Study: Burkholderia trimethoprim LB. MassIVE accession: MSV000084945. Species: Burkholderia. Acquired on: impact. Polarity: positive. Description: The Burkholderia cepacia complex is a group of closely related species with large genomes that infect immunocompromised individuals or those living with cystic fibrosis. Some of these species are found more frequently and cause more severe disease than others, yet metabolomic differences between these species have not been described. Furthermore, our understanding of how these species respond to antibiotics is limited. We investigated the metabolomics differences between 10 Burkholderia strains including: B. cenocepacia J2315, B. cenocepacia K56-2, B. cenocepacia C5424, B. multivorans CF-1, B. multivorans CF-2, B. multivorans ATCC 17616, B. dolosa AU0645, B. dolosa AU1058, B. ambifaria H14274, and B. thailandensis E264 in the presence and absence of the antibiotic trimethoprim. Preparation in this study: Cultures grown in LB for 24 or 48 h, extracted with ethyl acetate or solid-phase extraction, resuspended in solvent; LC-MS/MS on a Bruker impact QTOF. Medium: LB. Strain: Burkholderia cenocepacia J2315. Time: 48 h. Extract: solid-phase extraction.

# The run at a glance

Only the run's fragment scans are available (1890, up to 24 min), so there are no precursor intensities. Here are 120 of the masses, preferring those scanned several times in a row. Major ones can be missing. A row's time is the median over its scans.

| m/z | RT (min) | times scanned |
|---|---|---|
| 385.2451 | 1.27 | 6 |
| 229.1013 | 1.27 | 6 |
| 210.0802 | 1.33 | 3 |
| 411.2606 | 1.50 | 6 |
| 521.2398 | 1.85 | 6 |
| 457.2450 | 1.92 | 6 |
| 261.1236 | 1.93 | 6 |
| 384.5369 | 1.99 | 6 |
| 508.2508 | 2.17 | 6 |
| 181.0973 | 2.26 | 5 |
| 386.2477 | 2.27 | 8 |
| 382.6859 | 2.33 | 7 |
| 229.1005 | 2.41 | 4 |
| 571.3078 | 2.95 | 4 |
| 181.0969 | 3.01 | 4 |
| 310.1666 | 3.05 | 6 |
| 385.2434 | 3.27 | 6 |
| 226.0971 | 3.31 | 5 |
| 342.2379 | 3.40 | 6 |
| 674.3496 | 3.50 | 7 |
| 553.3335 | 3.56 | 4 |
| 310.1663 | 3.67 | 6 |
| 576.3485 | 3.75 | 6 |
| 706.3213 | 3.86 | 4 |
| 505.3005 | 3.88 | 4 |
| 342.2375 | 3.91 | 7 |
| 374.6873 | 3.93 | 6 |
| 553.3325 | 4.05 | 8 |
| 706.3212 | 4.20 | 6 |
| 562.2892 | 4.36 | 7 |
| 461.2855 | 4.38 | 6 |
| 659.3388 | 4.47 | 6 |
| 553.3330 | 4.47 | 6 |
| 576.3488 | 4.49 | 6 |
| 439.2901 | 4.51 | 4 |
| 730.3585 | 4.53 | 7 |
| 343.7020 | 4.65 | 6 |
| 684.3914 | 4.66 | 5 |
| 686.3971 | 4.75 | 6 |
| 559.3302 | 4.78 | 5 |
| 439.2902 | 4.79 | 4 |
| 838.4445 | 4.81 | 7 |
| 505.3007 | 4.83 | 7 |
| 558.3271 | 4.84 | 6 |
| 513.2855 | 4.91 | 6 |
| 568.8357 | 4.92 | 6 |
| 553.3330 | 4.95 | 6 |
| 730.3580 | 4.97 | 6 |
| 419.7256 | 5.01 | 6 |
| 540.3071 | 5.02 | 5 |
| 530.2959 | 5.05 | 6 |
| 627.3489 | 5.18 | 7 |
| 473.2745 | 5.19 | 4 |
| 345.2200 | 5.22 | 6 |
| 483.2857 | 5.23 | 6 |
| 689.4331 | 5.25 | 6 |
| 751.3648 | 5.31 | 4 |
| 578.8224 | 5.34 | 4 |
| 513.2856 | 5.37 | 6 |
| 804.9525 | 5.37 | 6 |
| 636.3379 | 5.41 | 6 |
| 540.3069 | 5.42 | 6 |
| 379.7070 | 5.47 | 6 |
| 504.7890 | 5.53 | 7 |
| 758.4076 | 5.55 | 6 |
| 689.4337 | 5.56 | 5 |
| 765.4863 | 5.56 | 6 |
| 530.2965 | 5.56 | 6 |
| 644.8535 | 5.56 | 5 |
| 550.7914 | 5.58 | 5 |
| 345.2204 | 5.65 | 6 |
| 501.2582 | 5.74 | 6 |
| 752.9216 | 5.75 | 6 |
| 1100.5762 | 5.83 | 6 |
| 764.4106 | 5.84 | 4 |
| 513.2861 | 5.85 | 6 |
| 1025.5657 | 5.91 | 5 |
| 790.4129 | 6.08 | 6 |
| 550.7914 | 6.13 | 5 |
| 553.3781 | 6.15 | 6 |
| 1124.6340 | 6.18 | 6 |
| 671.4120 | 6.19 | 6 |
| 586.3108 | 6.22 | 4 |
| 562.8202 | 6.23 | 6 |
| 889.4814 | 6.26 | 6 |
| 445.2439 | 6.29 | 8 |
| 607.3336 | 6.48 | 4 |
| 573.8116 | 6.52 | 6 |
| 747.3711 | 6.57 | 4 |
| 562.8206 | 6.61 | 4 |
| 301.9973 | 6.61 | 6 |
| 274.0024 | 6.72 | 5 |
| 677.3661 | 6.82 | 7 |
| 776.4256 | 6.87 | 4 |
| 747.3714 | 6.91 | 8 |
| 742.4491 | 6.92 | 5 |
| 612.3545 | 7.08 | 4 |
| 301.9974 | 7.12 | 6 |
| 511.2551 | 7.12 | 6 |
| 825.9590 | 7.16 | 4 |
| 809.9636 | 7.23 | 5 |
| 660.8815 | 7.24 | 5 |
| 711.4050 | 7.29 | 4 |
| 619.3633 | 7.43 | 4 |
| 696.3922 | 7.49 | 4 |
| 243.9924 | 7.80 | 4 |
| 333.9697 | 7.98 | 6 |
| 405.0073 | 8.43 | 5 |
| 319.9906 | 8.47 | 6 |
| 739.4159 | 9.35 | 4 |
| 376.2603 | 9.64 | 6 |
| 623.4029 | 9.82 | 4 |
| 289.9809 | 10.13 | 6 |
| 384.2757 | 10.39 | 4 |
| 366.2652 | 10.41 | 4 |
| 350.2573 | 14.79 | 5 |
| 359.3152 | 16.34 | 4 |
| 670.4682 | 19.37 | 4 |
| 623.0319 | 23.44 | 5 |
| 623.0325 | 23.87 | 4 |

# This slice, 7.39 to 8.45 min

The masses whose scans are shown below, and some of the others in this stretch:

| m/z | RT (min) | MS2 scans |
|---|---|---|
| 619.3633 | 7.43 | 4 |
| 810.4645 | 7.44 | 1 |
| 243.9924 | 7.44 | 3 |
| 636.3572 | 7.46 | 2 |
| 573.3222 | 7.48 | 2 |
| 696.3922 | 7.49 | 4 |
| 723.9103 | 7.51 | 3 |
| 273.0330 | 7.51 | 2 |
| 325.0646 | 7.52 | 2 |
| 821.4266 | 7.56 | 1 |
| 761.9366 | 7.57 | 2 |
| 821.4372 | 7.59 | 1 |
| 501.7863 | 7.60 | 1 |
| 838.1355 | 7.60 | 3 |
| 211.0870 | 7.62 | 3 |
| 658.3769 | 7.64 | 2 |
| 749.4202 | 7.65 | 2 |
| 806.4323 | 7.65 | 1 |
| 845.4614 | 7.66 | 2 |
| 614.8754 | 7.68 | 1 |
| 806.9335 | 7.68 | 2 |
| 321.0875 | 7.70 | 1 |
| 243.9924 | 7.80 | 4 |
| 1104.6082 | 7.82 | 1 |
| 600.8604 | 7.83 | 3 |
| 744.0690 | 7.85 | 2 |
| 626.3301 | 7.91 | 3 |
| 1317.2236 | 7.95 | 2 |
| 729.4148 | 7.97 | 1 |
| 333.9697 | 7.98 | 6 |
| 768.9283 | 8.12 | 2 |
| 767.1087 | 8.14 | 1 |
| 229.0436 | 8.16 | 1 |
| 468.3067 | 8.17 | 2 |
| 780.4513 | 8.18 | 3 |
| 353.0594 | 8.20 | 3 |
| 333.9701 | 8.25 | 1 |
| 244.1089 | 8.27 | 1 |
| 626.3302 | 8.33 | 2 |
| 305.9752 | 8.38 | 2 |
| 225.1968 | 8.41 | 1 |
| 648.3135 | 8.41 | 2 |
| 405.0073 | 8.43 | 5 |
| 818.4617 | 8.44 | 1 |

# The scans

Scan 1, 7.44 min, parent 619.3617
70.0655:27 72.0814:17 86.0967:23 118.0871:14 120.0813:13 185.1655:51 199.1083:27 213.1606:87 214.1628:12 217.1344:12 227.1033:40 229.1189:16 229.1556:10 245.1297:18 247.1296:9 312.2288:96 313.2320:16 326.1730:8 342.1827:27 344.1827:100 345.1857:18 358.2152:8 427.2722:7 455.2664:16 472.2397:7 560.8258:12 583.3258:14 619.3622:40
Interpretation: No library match. Formula: undetermined. Small ions: 118.0871 C5H12NO2+, 86.0967 C5H12N+, 72.0814 C4H10N+, 70.0655 C4H8N+.

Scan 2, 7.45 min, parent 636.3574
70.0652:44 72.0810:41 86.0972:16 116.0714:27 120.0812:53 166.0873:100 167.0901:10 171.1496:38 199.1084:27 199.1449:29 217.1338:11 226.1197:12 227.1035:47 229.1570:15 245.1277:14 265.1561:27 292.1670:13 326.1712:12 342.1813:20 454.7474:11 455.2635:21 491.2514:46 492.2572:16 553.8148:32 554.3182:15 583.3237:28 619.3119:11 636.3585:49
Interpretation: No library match. Formula: undetermined. Small ions: 116.0714 C5H10NO2+, 86.0972 C5H12N+, 72.0810 C4H10N+, 70.0652 C4H8N+.

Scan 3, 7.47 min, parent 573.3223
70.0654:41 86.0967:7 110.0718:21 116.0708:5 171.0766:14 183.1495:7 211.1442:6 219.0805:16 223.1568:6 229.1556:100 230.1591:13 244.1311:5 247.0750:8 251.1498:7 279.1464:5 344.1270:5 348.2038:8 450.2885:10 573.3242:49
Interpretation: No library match. Formula: undetermined. Small ions: 116.0708 C5H10NO2+, 86.0967 C5H12N+, 70.0654 C4H8N+.

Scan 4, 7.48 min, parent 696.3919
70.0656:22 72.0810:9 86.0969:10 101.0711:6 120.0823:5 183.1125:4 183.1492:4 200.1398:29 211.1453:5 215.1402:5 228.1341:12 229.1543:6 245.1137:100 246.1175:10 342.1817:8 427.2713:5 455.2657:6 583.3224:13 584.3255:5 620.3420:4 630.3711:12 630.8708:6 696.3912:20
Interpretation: Tentative composition C32H54N7O10+. A better scan would help confirm this.
Peak assignments: 70.0656 = C4H8N+ | 72.0810 = C4H10N+ | 86.0969 = C5H12N+ | 101.0711 = C4H9N2O+ | 120.0823 = C8H10N+ | 183.1125 = C9H15N2O2+ | 200.1398 = C9H18N3O2+ | 211.1453 = C11H19N2O2+ | 215.1402 = C10H19N2O3+ | 228.1341 = C10H18N3O3+ | 229.1543 = C11H21N2O3+ | 620.3420 = C29H46N7O8+ | 630.3711 = C29H52N5O10+ | 696.3912 = C32H54N7O10+ precursor

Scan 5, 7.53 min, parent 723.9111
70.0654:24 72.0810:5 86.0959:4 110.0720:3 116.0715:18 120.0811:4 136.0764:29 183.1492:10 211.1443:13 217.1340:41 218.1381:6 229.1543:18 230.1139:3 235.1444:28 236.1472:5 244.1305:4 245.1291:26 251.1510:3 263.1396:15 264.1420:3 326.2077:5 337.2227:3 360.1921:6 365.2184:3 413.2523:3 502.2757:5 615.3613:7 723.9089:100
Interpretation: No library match. Formula: undetermined. Small ions: 116.0715 C5H10NO2+, 86.0959 C5H12N+, 72.0810 C4H10N+, 70.0654 C4H8N+.

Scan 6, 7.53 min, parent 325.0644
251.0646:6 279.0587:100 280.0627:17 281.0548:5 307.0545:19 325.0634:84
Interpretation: Likely formula C17H12N2O3S ([M+H]+, ion C17H13N2O3S+).
Peak assignments: 251.0646 = C15H11N2S+ | 279.0587 = C16H11N2OS+ | 307.0545 = C17H11N2O2S+ | 325.0634 = C17H13N2O3S+ precursor

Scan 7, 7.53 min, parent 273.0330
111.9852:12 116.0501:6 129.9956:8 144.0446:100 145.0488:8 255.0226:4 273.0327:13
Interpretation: [M+H]+ of C13H8N2O3S, probably Indolokine A5, O=C(O)c1csc(C(=O)c2c[nH]c3ccccc23)n1.
Ranked candidates for C13H8N2O3S [M+H]+: Indolokine A5, O=C(O)c1csc(C(=O)c2c[nH]c3ccccc23)n1 0.74 | 1H-indole-3-carbonyl 1,3-thiazole-4-carboxylate, O=C(OC(=O)c1c[nH]c2ccccc12)c1cscn1 0.03 | not listed 0.23
Peak assignments: 111.9852 = C4H2NOS+ | 116.0501 = C8H6N+ (piece *c1c[nH]c2ccccc12) | 129.9956 = C4H4NO2S+ (piece *c1nc(C(=O)O)cs1) | 144.0446 = C9H6NO+ (piece *C(=O)c1c[nH]c2ccccc12) | 255.0226 = C13H7N2O2S+ | 273.0327 = C13H9N2O3S+ precursor

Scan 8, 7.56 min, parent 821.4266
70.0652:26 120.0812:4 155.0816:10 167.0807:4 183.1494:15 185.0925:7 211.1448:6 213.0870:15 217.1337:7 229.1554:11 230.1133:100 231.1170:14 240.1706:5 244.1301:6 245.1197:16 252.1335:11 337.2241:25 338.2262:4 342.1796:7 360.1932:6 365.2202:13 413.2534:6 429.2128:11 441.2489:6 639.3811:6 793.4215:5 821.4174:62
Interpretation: Likely formula C41H56N8O10 ([M+H]+, ion C41H57N8O10+). A better scan would help confirm this.
Peak assignments: 70.0652 = C4H8N+ | 120.0812 = C8H10N+ | 155.0816 = C7H11N2O2+ | 185.0925 = C8H13N2O3+ | 211.1448 = C11H19N2O2+ | 217.1337 = C13H17N2O+ | 229.1554 = C11H21N2O3+ | 240.1706 = C12H22N3O2+ | 793.4215 = C40H57N8O9+ | 821.4174 = C41H57N8O10+ precursor

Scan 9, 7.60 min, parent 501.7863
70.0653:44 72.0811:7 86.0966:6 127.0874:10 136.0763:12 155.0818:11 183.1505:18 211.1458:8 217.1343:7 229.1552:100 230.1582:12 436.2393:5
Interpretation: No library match. Formula: undetermined. Small ions: 86.0966 C5H12N+, 72.0811 C4H10N+, 70.0653 C4H8N+.

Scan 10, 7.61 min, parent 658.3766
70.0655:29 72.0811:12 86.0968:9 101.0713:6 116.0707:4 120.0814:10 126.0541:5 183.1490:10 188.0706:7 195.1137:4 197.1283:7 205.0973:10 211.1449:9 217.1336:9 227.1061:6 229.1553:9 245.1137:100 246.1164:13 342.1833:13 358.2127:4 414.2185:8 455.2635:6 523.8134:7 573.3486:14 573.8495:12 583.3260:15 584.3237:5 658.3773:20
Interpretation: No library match. Formula: undetermined. Small ions: 101.0713 C4H9N2O+, 86.0968 C5H12N+, 72.0811 C4H10N+, 70.0655 C4H8N+.

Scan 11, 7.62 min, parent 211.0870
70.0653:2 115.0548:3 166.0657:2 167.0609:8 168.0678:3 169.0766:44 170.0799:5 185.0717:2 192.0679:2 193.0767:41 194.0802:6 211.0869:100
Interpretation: [M+H]+ of 1-acetyl beta carboline (C13H10N2O); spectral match. CC(=O)c1nccc2c1[nH]c1ccccc12.
Peak assignments: 166.0657 = C12H8N+ | 167.0609 = C11H7N2+ | 169.0766 = C11H9N2+ | 185.0717 = C11H9N2O+ | 193.0767 = C13H9N2+ | 211.0869 = C13H11N2O+ precursor

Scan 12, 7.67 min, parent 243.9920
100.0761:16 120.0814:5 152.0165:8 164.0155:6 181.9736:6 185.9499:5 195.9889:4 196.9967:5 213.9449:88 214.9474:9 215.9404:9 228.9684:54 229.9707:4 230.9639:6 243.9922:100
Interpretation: Likely formula C9H9NOS3 ([M+H]+, ion C9H10NOS3+).
Ranked candidates for C9H9NOS3 [M+H]+: CSc1nc2ccc(O)c(SC)c2s1 (in silico) 0.08 | CSc1cc(O)c2nc(SC)sc2c1 (in silico) 0.05 | CSc1nc2c(SC)cc(O)cc2s1 (in silico) 0.03 | not listed 0.84
Peak assignments: 120.0814 = C8H10N+ | 152.0165 = C7H6NOS+ | 164.0155 = C8H6NOS+ | 181.9736 = C7H4NOS2+ | 185.9499 = C6H4NS3+ | 195.9889 = C8H6NOS2+ | 213.9449 = C7H4NOS3+ | 243.9922 = C9H10NOS3+ precursor

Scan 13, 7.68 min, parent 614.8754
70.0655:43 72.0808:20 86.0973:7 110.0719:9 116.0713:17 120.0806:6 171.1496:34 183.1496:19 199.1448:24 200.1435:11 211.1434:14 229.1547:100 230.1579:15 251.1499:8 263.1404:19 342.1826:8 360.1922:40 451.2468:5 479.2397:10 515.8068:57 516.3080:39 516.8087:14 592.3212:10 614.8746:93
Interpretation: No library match. Formula: undetermined. Small ions: 116.0713 C5H10NO2+, 86.0973 C5H12N+, 72.0808 C4H10N+, 70.0655 C4H8N+.

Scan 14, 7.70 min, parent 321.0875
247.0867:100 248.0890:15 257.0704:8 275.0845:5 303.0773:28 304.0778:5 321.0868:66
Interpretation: Likely formula C18H12N2O4 ([M+H]+, ion C18H13N2O4+).
Peak assignments: 247.0867 = C16H11N2O+ | 257.0704 = C17H9N2O+ | 275.0845 = C17H11N2O2+ | 303.0773 = C18H11N2O3+ | 321.0868 = C18H13N2O4+ precursor

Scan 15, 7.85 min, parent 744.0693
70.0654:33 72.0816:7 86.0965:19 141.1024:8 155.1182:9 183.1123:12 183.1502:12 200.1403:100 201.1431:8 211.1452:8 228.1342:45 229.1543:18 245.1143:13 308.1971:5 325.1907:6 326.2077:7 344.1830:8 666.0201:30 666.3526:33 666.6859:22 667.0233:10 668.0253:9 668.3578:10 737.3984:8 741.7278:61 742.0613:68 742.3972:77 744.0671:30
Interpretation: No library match. Formula: undetermined. Precursor loses C6H6 to 666.0201. Small ions: 86.0965 C5H12N+, 72.0816 C4H10N+, 70.0654 C4H8N+.

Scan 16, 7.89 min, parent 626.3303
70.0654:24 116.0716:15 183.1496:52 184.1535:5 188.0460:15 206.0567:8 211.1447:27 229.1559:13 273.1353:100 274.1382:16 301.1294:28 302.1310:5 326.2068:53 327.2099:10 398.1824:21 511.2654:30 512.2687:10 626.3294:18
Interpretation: Likely formula C31H43N7O7 ([M+H]+, ion C31H44N7O7+).
Peak assignments: 70.0654 = C4H8N+ | 116.0716 = C5H10NO2+ | 188.0460 = C9H6N3O2+ | 206.0567 = C9H8N3O3+ | 211.1447 = C11H19N2O2+ | 229.1559 = C11H21N2O3+ | 626.3294 = C31H44N7O7+ precursor

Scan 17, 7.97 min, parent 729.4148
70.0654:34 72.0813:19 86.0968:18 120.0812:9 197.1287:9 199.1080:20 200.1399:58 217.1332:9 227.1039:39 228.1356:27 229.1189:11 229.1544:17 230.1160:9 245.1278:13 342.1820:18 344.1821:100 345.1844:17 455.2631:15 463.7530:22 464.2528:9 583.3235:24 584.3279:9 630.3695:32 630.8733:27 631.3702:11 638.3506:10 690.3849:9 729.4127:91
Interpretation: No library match. Formula: undetermined. Small ions: 86.0968 C5H12N+, 72.0813 C4H10N+, 70.0654 C4H8N+.

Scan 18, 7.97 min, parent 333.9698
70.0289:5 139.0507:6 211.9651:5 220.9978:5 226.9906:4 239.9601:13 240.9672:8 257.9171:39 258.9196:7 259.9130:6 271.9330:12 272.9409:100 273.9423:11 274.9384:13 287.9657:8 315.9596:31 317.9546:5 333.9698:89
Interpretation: Reads as inorganic or metal-containing ion.

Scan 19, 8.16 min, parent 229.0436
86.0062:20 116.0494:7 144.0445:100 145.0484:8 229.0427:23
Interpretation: Likely formula C12H8N2OS ([M+H]+, ion C12H9N2OS+).
Peak assignments: 86.0062 = C3H4NS+ | 116.0494 = C8H6N+ | 144.0445 = C9H6NO+ | 229.0427 = C12H9N2OS+ precursor

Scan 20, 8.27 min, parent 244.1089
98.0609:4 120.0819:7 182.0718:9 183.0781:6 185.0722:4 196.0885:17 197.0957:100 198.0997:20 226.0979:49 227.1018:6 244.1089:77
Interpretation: Likely formula C13H13N3O2 ([M+H]+, ion C13H14N3O2+).
Peak assignments: 98.0609 = C5H8NO+ | 120.0819 = C8H10N+ | 182.0718 = C11H8N3+ | 185.0722 = C11H9N2O+ | 196.0885 = C12H10N3+ | 226.0979 = C13H12N3O+ | 244.1089 = C13H14N3O2+ precursor

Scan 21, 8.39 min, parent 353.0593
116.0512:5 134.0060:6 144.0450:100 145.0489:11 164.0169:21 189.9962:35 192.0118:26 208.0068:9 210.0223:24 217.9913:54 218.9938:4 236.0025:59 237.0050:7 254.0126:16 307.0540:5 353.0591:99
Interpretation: Likely formula C18H12N2O4S ([M+H]+, ion C18H13N2O4S+).
Peak assignments: 134.0060 = C7H4NS+ | 144.0450 = C9H6NO+ | 164.0169 = C8H6NOS+ | 192.0118 = C9H6NO2S+ | 208.0068 = C9H6NO3S+ | 210.0223 = C9H8NO3S+ | 236.0025 = C10H6NO4S+ | 307.0540 = C17H11N2O2S+ | 353.0591 = C18H13N2O4S+ precursor

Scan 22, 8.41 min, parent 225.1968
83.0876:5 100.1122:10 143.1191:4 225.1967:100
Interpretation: Dicyclohexylurea, O=C(NC1CCCCC1)NC1CCCCC1; C13H24N2O, [M+H]+. No standard was run.
Ranked candidates for C13H24N2O [M+H]+: Dicyclohexylurea, O=C(NC1CCCCC1)NC1CCCCC1 0.98 | not listed 0.02
Peak assignments: 83.0876 = C6H11+ (piece *C1CCCCC1) | 100.1122 = C6H14N+ (piece *NC1CCCCC1) | 143.1191 = C7H15N2O+ (piece *NC(=O)NC1CCCCC1) | 225.1967 = C13H25N2O+ precursor

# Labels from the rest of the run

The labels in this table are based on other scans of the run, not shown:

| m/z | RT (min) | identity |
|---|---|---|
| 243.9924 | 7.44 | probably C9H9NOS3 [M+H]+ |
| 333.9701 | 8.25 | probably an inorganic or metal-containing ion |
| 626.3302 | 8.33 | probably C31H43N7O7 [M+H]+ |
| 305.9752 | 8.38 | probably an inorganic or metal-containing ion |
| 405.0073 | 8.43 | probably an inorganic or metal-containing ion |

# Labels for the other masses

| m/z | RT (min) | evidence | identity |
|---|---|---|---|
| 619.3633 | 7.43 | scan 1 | no label |
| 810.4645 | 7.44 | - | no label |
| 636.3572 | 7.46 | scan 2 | no label |
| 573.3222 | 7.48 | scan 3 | no label |
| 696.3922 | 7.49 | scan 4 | tentatively C32H54N7O10+ |
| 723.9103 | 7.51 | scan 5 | no label |
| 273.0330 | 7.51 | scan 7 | likely Indolokine A5, C13H8N2O3S [M+H]+ |
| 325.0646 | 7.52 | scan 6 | probably C17H12N2O3S [M+H]+ |
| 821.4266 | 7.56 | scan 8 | probably C41H56N8O10 [M+H]+ |
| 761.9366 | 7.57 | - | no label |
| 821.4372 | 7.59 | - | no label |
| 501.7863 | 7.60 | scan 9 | no label |
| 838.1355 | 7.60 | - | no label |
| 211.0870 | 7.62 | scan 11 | putatively 1-acetyl beta carboline, C13H10N2O [M+H]+ |
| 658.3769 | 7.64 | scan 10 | no label |
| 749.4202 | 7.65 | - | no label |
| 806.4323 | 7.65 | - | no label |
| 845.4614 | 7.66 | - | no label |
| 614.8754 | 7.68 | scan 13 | no label |
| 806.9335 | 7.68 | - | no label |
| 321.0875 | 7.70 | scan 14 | probably C18H12N2O4 [M+H]+ |
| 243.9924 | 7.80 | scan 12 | probably C9H9NOS3 [M+H]+ |
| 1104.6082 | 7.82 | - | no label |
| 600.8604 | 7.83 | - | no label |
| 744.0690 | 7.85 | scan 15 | no label |
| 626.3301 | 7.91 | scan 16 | probably C31H43N7O7 [M+H]+ |
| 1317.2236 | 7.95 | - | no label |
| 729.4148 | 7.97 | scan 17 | no label |
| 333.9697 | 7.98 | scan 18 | probably an inorganic or metal-containing ion |
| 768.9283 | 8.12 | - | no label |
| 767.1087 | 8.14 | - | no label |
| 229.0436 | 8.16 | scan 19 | probably C12H8N2OS [M+H]+ |
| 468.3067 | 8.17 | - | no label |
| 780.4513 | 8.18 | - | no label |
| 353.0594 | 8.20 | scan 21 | probably C18H12N2O4S [M+H]+ |
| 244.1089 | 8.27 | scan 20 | probably C13H13N3O2 [M+H]+ |
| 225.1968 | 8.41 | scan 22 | Dicyclohexylurea, C13H24N2O [M+H]+, usually a lab contaminant |
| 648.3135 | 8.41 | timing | probably [M+Na]+ of the molecule that gives 626.3302 (C31H43N7O7) |
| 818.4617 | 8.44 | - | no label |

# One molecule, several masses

- At 8.33 min, 2 masses probably come from one molecule, C31H43N7O7: 626.3302 [M+H]+ and 648.3135 [M+Na]+.